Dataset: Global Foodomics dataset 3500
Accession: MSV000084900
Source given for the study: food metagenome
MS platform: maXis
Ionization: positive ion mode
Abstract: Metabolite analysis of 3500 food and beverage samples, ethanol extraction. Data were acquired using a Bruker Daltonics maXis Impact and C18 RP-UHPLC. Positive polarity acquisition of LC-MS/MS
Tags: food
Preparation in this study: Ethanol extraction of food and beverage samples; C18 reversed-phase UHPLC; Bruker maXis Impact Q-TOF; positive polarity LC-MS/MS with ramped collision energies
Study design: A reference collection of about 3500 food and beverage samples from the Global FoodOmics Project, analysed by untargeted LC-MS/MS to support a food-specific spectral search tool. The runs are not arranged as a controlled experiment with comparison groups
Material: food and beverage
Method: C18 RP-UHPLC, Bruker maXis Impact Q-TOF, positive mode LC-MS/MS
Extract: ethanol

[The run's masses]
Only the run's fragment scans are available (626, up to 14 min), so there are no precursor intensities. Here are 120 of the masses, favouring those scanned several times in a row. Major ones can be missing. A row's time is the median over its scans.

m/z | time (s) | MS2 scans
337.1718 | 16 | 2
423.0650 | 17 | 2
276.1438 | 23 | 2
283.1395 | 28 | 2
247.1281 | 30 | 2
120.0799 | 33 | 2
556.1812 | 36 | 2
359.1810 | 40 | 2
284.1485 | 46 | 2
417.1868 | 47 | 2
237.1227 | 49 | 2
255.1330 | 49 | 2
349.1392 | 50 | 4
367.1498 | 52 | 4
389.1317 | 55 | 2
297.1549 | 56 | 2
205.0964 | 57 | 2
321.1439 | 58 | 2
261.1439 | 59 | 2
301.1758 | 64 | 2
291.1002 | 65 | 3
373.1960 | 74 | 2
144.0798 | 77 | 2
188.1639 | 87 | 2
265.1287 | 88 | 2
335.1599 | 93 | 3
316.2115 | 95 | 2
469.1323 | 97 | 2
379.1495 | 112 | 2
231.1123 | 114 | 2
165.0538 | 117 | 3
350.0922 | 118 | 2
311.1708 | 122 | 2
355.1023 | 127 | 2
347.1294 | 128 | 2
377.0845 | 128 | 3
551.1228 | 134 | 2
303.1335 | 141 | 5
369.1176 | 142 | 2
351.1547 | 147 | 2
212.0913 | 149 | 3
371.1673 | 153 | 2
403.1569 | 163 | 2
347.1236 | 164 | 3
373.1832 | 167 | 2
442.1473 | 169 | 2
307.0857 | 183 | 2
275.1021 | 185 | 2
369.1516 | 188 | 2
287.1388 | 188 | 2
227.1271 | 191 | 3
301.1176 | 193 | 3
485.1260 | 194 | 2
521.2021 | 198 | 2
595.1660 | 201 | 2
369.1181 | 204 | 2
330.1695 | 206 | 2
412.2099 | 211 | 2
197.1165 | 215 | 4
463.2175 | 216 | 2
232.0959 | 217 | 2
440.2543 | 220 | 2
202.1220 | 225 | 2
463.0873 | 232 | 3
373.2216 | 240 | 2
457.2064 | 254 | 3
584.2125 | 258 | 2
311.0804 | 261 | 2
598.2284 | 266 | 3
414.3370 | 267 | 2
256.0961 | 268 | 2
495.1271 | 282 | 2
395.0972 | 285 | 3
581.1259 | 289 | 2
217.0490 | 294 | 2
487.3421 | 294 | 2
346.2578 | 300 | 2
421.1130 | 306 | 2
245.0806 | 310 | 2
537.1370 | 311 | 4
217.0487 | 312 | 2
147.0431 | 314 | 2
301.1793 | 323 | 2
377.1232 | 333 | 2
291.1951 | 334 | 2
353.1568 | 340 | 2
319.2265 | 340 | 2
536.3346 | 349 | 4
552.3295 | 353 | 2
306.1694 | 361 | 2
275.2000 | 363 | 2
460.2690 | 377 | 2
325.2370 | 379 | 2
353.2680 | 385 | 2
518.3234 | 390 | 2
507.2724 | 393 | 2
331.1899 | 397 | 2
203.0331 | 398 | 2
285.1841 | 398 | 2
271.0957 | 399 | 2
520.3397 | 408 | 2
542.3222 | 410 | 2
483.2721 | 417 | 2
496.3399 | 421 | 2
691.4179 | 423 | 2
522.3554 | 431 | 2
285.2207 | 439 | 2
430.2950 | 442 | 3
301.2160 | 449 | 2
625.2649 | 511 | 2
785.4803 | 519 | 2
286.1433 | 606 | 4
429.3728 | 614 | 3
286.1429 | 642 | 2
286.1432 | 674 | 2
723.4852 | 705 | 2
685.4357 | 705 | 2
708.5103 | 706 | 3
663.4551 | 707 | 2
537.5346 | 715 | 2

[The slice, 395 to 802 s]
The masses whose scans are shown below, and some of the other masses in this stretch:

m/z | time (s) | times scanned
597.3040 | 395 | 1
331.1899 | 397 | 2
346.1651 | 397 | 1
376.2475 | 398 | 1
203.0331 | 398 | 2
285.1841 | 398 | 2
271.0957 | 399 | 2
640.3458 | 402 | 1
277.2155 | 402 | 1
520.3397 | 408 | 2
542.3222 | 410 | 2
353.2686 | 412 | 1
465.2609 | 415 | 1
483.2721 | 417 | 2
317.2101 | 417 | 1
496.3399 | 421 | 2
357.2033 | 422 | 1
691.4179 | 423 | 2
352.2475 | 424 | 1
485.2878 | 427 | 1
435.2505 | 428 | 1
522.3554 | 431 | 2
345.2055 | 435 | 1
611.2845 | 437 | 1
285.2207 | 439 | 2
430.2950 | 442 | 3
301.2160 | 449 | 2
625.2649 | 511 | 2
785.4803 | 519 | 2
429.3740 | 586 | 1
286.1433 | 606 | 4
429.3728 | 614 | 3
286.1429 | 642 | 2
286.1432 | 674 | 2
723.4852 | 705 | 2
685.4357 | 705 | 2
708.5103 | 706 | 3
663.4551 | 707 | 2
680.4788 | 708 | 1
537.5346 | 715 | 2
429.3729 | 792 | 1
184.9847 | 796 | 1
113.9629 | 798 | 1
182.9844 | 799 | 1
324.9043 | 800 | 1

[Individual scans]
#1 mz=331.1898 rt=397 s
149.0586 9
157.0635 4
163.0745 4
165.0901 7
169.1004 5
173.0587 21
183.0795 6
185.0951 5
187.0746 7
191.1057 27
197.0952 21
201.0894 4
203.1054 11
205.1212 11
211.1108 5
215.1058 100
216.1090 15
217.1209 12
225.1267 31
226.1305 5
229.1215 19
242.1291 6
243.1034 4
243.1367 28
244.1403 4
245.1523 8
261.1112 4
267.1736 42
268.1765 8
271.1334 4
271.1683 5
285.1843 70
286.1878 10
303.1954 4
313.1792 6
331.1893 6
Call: Level 2: carnosol | C20H26O4 | [M+H]+ | O=C1OC2CC3C(C)(C)CCCC13c1c2cc(C(C)C)c(O)c1O No standard was run, so an isomer is possible. Class: Lipids and lipid-like molecules > Prenol lipids.
Peak assignments: 149.0586 C9H9O2+; 165.0901 C10H13O2+; 169.1004 C13H13+; 173.0587 C11H9O2+; 183.0795 C13H11O+; 187.0746 C12H11O2+; 191.1057 C12H15O2+; 197.0952 C14H13O+; 201.0894 C13H13O2+; 203.1054 C13H15O2+; 205.1212 C13H17O2+; 211.1108 C15H15O+; 215.1058 C14H15O2+; 217.1209 C14H17O2+; 225.1267 C16H17O+; 229.1215 C15H17O2+; 243.1367 C16H19O2+; 245.1523 C16H21O2+; 261.1112 C15H17O4+; 267.1736 C19H23O+; 271.1334 C17H19O3+; 271.1683 C18H23O2+; 285.1843 C19H25O2+; 303.1954 C19H27O3+; 313.1792 C20H25O3+; 331.1893 C20H27O4+ (precursor)

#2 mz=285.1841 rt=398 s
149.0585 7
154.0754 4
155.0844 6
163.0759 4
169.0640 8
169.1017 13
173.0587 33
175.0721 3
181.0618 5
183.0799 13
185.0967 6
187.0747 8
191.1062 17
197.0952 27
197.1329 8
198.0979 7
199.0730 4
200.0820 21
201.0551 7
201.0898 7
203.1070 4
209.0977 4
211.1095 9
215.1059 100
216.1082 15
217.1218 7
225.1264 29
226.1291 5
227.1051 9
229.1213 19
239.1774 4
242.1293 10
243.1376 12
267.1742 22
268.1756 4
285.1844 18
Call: Composition C19H25O2+; not identified further.
Peak assignments: 149.0585 C9H9O2+; 155.0844 C12H11+; 169.0640 C12H9O+; 173.0587 C11H9O2+; 183.0799 C13H11O+; 187.0747 C12H11O2+; 191.1062 C12H15O2+; 197.0952 C14H13O+; 200.0820 C13H12O2+•; 201.0898 C13H13O2+; 211.1095 C15H15O+; 215.1059 C14H15O2+; 217.1218 C14H17O2+; 225.1264 C16H17O+; 227.1051 C15H15O2+; 229.1213 C15H17O2+; 243.1376 C16H19O2+; 267.1742 C19H23O+; 285.1844 C19H25O2+ (precursor)

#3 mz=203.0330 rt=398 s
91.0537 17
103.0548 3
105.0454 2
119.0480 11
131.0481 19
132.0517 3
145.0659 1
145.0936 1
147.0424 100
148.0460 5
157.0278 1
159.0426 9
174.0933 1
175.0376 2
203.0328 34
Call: Composition C11H7O4+; not identified further. Class: Coumarins and derivatives.
Peak assignments: 119.0480 C8H7O+; 131.0481 C9H7O+; 147.0424 C9H7O2+; 159.0426 C10H7O2+; 203.0328 C11H7O4+ (precursor)

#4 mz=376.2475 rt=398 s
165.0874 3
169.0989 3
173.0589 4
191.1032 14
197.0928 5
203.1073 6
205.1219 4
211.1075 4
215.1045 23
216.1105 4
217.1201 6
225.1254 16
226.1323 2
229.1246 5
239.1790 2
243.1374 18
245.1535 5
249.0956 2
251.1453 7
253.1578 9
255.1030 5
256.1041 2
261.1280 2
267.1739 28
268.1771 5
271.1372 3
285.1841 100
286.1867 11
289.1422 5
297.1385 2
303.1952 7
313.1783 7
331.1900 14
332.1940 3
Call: Composition C22H34NO4+; not identified further. Class: Prenol lipids.
Peak assignments: 205.1219 C13H17O2+; 215.1045 C14H15O2+; 217.1201 C14H17O2+; 243.1374 C16H19O2+; 245.1535 C16H21O2+; 267.1739 C19H23O+; 285.1841 C19H25O2+; 289.1422 C17H21O4+; 303.1952 C19H27O3+; 313.1783 C20H25O3+; 331.1900 C20H27O4+

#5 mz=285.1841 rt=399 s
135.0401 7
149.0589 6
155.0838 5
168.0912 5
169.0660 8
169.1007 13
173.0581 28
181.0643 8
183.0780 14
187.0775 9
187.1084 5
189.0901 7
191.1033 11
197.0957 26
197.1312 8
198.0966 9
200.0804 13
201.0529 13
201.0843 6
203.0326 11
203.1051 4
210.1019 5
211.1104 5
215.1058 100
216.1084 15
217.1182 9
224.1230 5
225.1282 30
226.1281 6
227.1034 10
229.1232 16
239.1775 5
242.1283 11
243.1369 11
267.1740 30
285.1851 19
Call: Ion formula probably C19H25O2+. Possibly formed in the source.
Peak assignments: 149.0589 C9H9O2+; 155.0838 C12H11+; 169.1007 C13H13+; 173.0581 C11H9O2+; 183.0780 C13H11O+; 189.0901 C12H13O2+; 197.0957 C14H13O+; 197.1312 C15H17+; 203.1051 C13H15O2+; 211.1104 C15H15O+; 215.1058 C14H15O2+; 239.1775 C18H23+; 242.1283 C16H18O2+•; 243.1369 C16H19O2+; 267.1740 C19H23O+; 285.1851 C19H25O2+ (precursor)

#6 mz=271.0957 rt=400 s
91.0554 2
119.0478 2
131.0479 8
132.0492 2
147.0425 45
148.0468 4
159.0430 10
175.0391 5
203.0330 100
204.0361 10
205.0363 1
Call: Tentatively Imperatorin, CC(C)=CCOc1c2occc2cc2ccc(=O)oc12 (C16H14O4, [M+H]+). Class: Coumarins and derivatives.
Peak assignments: 131.0479 C9H7O+; 147.0425 C9H7O2+; 159.0430 C10H7O2+; 175.0391 C10H7O3+; 203.0330 C11H7O4+
Structure candidates for C16H14O4 [M+H]+, most likely first: Imperatorin, CC(C)=CCOc1c2occc2cc2ccc(=O)oc12: 0.61; isoimperatorin, CC(C)=CCOc1c2ccoc2cc2oc(=O)ccc12: 0.09; 9-(2-methylbut-3-en-2-yloxy)furo[3,2-g]chromen-7-one, C=CC(C)(C)Oc1c2occc2cc2ccc(=O)oc12: 0.09; something else: 0.21

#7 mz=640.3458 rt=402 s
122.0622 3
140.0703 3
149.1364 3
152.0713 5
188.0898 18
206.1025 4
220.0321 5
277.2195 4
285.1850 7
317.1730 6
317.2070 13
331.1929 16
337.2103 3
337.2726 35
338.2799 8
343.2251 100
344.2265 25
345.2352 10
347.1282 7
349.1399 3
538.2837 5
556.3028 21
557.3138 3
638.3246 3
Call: Tentatively CCCCCC=CCC=CCCCCCCCC(=O)OCC(O)COP(=O)(O)OCCNCC1(O)OCC(O)C(O)C1O or a related isomer (C29H54NO12P, [M+H]+). Class: Glycerophospholipids. This scan alone may not settle the call.
Peak assignments: 188.0898 C8H14NO4+; 285.1850 C19H25O2+; 317.2070 C20H29O3+; 331.1929 C23H25NO+•; 337.2726 C21H37O3+; 556.3028 C28H47NO8P+
Structure candidates for C29H54NO12P [M+H]+, most likely first: CCCCCC=CCC=CCCCCCCCC(=O)OCC(O)COP(=O)(O)OCCNCC1(O)OCC(O)C(O)C1O: 0.40; CCCCCC=CCC=CCCCCCCCC(=O)OC(CO)COP(=O)(O)OCCNCC1(O)OCC(O)C(O)C1O: 0.25; Hexosyl LPE 18:2, CCCCCC=CCC=CCCCCCCCC(=O)OC(CO)COP(=O)(O)OCCNC1OC(CO)C(O)C(O)C1O: 0.05; something else: 0.30

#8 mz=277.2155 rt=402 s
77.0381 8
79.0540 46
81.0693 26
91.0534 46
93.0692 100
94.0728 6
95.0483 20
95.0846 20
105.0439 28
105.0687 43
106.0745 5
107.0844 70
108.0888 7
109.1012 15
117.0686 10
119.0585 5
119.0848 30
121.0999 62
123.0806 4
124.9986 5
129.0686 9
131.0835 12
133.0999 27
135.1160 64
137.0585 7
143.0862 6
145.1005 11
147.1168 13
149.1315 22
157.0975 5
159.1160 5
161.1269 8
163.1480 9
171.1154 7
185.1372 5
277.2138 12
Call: Composition C18H29O2+; not identified further.
Peak assignments: 77.0381 C6H5+; 79.0540 C6H7+; 81.0693 C6H9+; 91.0534 C7H7+; 93.0692 C7H9+; 95.0483 C6H7O+; 95.0846 C7H11+; 105.0687 C8H9+; 107.0844 C8H11+; 109.1012 C8H13+; 117.0686 C9H9+; 119.0848 C9H11+; 121.0999 C9H13+; 123.0806 C8H11O+; 129.0686 C10H9+; 131.0835 C10H11+; 133.0999 C10H13+; 135.1160 C10H15+; 137.0585 C8H9O2+; 145.1005 C11H13+; 147.1168 C11H15+; 149.1315 C11H17+; 159.1160 C12H15+; 163.1480 C12H19+; 277.2138 C18H29O2+ (precursor)

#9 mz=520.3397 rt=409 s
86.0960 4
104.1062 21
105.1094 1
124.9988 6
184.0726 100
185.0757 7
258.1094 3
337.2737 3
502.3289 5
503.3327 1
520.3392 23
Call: LPC 18:2, C26H50NO7P, [M+H]+; lysophosphatidylcholine by its class-specific fragments.
Peak assignments: 104.1062 C5H14NO+; 124.9988 C2H6O4P+; 184.0726 C5H15NO4P+; 502.3289 C26H49NO6P+; 520.3392 C26H51NO7P+ (precursor)

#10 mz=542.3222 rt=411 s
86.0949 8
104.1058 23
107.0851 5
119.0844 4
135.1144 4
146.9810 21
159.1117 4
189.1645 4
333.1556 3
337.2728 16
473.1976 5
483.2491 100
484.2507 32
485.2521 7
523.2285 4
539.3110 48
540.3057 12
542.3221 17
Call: Comes out with scan 9, and the two masses fit one molecule, C26H50NO7P, as [M+H]+ there and [M+Na]+ here. So this ion is probably C26H50NNaO7P+.
Peak assignments: 86.0949 C5H12N+; 104.1058 C5H14NO+; 107.0851 C8H11+; 119.0844 C9H11+; 146.9810 C2H5NaO4P+; 337.2728 C21H37O3+; 483.2491 C23H41NaO7P+; 542.3221 C26H50NNaO7P+ (precursor)

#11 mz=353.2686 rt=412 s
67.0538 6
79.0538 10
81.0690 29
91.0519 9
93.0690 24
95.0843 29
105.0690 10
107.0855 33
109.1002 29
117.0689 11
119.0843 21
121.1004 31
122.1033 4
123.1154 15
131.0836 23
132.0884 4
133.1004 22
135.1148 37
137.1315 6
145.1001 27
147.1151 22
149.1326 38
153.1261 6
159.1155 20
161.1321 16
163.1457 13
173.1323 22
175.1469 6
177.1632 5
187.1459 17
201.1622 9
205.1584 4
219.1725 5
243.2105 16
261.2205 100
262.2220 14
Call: Composition C21H37O4+; not identified further. Class: Fatty Acyls.
Peak assignments: 67.0538 C5H7+; 79.0538 C6H7+; 81.0690 C6H9+; 93.0690 C7H9+; 95.0843 C7H11+; 105.0690 C8H9+; 107.0855 C8H11+; 109.1002 C8H13+; 117.0689 C9H9+; 119.0843 C9H11+; 121.1004 C9H13+; 123.1154 C9H15+; 131.0836 C10H11+; 133.1004 C10H13+; 135.1148 C10H15+; 137.1315 C10H17+; 145.1001 C11H13+; 147.1151 C11H15+; 149.1326 C11H17+; 153.1261 C10H17O+; 159.1155 C12H15+; 161.1321 C12H17+; 173.1323 C13H17+; 175.1469 C13H19+; 177.1632 C13H21+; 187.1459 C14H19+; 205.1584 C14H21O+; 219.1725 C15H23O+; 243.2105 C18H27+; 261.2205 C18H29O+

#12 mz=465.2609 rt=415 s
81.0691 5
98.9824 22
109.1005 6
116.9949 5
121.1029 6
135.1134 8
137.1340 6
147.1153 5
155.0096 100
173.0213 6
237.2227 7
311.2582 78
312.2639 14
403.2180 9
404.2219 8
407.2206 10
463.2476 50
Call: Tentatively the lipid LPG 16:1 (C22H43O9P, [M+H-H2O]+).
Peak assignments: 81.0691 C6H9+; 98.9824 H4O4P+; 109.1005 C8H13+; 147.1153 C11H15+; 155.0096 C3H8O5P+; 311.2582 C19H35O3+

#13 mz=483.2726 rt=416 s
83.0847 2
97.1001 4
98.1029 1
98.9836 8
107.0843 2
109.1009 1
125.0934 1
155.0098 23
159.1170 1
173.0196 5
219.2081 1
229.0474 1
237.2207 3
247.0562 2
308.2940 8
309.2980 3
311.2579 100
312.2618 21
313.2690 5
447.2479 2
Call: Tentatively the lipid LPG 16:1 (C22H43O9P, [M+H]+).
Peak assignments: 97.1001 C7H13+; 98.9836 H4O4P+; 155.0098 C3H8O5P+; 173.0196 C3H10O6P+; 311.2579 C19H35O3+

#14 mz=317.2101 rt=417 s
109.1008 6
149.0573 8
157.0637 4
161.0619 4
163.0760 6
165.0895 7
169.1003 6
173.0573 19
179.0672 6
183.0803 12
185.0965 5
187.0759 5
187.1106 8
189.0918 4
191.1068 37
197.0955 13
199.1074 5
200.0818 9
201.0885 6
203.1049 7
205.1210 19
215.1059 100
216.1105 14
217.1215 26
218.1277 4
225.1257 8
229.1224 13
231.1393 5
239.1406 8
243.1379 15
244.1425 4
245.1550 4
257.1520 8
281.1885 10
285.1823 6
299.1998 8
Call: Composition C20H29O3+; not identified further. Class: Prenol lipids.
Peak assignments: 109.1008 C8H13+; 157.0637 C11H9O+; 165.0895 C10H13O2+; 169.1003 C13H13+; 173.0573 C11H9O2+; 187.1106 C13H15O+; 191.1068 C12H15O2+; 201.0885 C13H13O2+; 203.1049 C13H15O2+; 205.1210 C13H17O2+; 215.1059 C14H15O2+; 217.1215 C14H17O2+; 229.1224 C15H17O2+; 239.1406 C17H19O+; 243.1379 C16H19O2+; 257.1520 C17H21O2+; 281.1885 C20H25O+; 285.1823 C19H25O2+; 299.1998 C20H27O2+

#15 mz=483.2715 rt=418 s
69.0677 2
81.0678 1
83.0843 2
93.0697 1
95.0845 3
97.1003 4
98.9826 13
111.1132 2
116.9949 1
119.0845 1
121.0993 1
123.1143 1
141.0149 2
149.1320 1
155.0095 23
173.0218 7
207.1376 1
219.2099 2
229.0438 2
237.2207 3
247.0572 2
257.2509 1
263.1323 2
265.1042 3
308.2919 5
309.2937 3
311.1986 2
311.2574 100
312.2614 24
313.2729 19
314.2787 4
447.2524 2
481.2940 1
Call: Tentatively the lipid LPG 16:1 (C22H43O9P, [M+H]+).
Peak assignments: 97.1003 C7H13+; 98.9826 H4O4P+; 155.0095 C3H8O5P+; 311.2574 C19H35O3+; 313.2729 C19H37O3+

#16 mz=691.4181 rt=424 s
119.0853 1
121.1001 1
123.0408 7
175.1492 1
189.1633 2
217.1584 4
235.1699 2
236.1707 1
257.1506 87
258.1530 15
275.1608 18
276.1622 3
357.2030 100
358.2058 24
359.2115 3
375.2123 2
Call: Ion formula probably C40H60NaO8+. Class: Prenol lipids.
Peak assignments: 123.0408 C5H8NaO2+; 217.1584 C15H21O+

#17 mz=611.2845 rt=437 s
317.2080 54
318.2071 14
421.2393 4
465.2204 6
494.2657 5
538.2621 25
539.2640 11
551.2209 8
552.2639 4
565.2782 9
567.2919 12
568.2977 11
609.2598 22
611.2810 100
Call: Ion formula probably C35H39N4O6+. Class: Tetrapyrroles and derivatives.
Peak assignments: 317.2080 C20H29O3+; 318.2071 C22H26N2+•; 565.2782 C34H37N4O4+; 567.2919 C34H39N4O4+; 611.2810 C35H39N4O6+ (precursor)
Structure candidates for C35H38N4O6 [M+H]+, most likely first: CCC1c2cc3[nH]c4c(c3C)C(=O)C(C(=O)O)c4c3nc(cc4[nH]c(cc(n2)C1C)c(C(C)=O)c4C)C(C)C3CCC(=O)OC: 0.08; C=Cc1c(C)c2cc3nc(c(CC(=O)OC)c4nc(cc5[nH]c(cc1[nH]2)c(C)c5CC)C(C)=C4C(=O)O)C(CCC(=O)O)C3C: 0.07; C=CC1=C(C)C(C=c2[nH]c(=Cc3[nH]c(C=C4NC(=O)C(C)=C4C=C)c(C)c3CCC(=O)OC)c(CCC(=O)OC)c2C)=NC1=O: 0.06; something else: 0.79

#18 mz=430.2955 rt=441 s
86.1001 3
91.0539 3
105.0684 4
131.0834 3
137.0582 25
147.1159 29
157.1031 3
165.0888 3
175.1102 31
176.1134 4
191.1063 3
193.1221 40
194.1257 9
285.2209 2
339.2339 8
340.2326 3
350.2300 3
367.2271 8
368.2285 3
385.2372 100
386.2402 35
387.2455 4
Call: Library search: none. Candidate ion formulas, none certain: C26H40NO4+ 0.73. If right, neutral C26H39NO4, [M+H]+. Under C26H40NO4+: assigned product ions: 385.2372 C24H33O4+, 367.2271 C24H31O3+, 193.1221 C12H17O2+, 175.1102 C12H15O+, 147.1159 C11H15+, 137.0582 C8H9O2+. Precursor loses C2H7N to 385.2372.

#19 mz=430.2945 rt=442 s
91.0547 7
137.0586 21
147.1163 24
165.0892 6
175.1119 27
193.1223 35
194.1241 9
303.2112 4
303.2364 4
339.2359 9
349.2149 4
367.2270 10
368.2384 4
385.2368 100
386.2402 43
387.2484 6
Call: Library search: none. Candidate ion formulas, none certain: C26H40NO4+ 0.73. Under C26H40NO4+: fragments: 387.2484 C24H35O4+, 385.2368 C24H33O4+, 367.2270 C24H31O3+, 193.1223 C12H17O2+, 175.1119 C12H15O+, 165.0892 C10H13O2+, 147.1163 C11H15+, 137.0586 C8H9O2+, 91.0547 C7H7+. Precursor loses C2H7N to 385.2368.

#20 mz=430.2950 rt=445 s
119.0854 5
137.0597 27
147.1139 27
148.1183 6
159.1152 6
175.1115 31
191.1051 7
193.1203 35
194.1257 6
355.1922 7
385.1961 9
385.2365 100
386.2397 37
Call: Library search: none. Formula: undetermined. Precursor loses C2H7N to 385.2365. Small ions: 119.0854 C9H11+.

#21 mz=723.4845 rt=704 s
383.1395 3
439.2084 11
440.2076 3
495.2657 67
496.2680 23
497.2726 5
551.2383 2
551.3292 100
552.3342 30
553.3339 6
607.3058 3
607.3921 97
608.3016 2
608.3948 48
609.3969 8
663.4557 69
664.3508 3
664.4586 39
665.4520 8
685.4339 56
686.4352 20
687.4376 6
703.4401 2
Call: Ion formula probably C39H71NaO8P+. What was isolated is the M+2 isotope of that ion.

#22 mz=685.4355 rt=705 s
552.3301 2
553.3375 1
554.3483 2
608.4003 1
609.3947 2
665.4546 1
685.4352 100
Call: Likely Tris(2,4-di-tert-butylphenyl)phosphate, CC(C)(C)c1ccc(OP(=O)(Oc2ccc(C(C)(C)C)cc2C(C)(C)C)Oc2ccc(C(C)(C)C)cc2C(C)(C)C)c(C(C)(C)C)c1 (C42H63O4P, [M+Na]+). Class: Organic phosphoric acids and derivatives. This ion alone may not settle the call.

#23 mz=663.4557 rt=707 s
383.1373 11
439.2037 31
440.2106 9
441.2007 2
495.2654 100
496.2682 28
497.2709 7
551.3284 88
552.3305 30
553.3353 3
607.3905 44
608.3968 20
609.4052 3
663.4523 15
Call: Appears at about the same time as scan 22, and together they fit one molecule, C42H63O4P, as [M+Na]+ there and [M+H]+ here. Putatively Tris(2,4-di-tert-butylphenyl)phosphate (C42H63O4P, [M+H]+): CC(C)(C)c1ccc(OP(=O)(Oc2ccc(C(C)(C)C)cc2C(C)(C)C)Oc2ccc(C(C)(C)C)cc2C(C)(C)C)c(C(C)(C)C)c1. Belongs to Organic phosphoric acids and derivatives.
Peak assignments: 383.1373 C22H24O4P+; 439.2037 C26H32O4P+; 495.2654 C30H40O4P+; 551.3284 C34H48O4P+; 607.3905 C38H56O4P+; 663.4523 C42H64O4P+ (precursor)

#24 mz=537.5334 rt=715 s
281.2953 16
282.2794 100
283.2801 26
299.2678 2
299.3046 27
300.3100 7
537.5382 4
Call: Tentatively N-[2-(hexadecanoylamino)ethyl]hexadecanamide, CCCCCCCCCCCCCCCC(=O)NCCNC(=O)CCCCCCCCCCCCCCC or a related isomer (C34H68N2O2, [M+H]+). Class: Fatty Acyls.
Peak assignments: 281.2953 C18H37N2+; 282.2794 C18H36NO+; 299.3046 C18H39N2O+; 537.5382 C34H69N2O2+ (precursor)

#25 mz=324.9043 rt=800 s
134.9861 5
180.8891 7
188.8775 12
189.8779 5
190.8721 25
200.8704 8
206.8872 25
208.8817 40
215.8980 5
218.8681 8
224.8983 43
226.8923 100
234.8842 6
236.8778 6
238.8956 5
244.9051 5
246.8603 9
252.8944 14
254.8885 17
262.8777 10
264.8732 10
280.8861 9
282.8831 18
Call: Likely inorganic or metal-containing ion.

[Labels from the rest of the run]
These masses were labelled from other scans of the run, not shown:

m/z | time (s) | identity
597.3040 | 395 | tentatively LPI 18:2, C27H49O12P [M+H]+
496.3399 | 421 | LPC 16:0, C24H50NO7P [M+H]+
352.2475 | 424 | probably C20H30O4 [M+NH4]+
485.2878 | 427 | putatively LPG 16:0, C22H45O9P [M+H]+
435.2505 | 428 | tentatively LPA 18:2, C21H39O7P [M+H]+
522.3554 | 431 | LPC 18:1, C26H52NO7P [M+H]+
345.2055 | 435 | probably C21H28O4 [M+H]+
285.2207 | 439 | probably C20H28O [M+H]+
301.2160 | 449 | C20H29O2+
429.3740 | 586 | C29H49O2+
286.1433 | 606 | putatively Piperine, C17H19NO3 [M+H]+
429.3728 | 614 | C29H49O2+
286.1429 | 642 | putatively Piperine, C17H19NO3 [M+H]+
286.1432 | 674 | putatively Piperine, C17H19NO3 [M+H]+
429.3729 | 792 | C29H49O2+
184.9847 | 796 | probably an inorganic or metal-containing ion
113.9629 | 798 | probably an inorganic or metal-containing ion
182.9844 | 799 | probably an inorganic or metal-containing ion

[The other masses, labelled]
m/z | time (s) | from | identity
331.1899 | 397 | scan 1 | putatively carnosol, C20H26O4 [M+H]+
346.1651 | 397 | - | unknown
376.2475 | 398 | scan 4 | C22H34NO4+
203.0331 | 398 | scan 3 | C11H7O4+
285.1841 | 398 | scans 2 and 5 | C19H25O2+
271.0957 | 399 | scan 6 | tentatively Imperatorin, C16H14O4 [M+H]+
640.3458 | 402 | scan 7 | tentatively CCCCCC=CCC=CCCCCCCCC(=O)OCC(O)COP(=O)(O)OCCNCC1(O)OCC(O)C(O)C1O or an isomer, C29H54NO12P [M+H]+
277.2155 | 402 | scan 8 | C18H29O2+
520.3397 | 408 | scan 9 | LPC 18:2, C26H50NO7P [M+H]+
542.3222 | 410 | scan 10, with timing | probably [M+Na]+ of the molecule that gives 520.3397 (LPC 18:2)
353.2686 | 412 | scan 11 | C21H37O4+
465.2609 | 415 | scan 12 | tentatively LPG 16:1, C22H43O9P [M+H-H2O]+
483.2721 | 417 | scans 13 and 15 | tentatively LPG 16:1, C22H43O9P [M+H]+
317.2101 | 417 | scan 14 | C20H29O3+
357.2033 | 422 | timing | probably [M+Na]+ of the molecule that gives 352.2475 (C20H30O4)
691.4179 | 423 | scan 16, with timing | probably [2M+Na]+ of the molecule that gives 352.2475 (C20H30O4)
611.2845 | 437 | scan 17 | tentatively C35H39N4O6+
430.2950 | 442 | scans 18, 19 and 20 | unknown
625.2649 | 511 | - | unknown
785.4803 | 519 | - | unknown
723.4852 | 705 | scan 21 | perhaps an isotope peak of C39H71NaO8P+
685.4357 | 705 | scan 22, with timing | probably [M+Na]+ of the molecule that gives 663.4551 (putatively Tris(2,4-di-tert-butylphenyl)phosphate), usually a lab contaminant
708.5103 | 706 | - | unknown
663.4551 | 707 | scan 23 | putatively Tris(2,4-di-tert-butylphenyl)phosphate, C42H63O4P [M+H]+, usually a lab contaminant
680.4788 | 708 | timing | probably [M+NH4]+ of the molecule that gives 663.4551 (putatively Tris(2,4-di-tert-butylphenyl)phosphate), usually a lab contaminant
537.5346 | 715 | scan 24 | tentatively N-[2-(hexadecanoylamino)ethyl]hexadecanamide or an isomer, C34H68N2O2 [M+H]+, usually a lab contaminant
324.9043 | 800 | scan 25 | probably an inorganic or metal-containing ion

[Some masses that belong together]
- At 408 s, 2 masses probably come from one molecule, LPC 18:2 (C26H50NO7P): 520.3397 [M+H]+ and 542.3222 [M+Na]+.
- At 424 s, 3 masses probably come from one molecule, C20H30O4: 352.2475 [M+NH4]+, 357.2033 [M+Na]+ and 691.4179 [2M+Na]+.
- At 707 s, 3 masses probably come from one molecule, putatively Tris(2,4-di-tert-butylphenyl)phosphate (C42H63O4P), usually a lab contaminant: 663.4551 [M+H]+, 685.4357 [M+Na]+ and 680.4788 [M+NH4]+.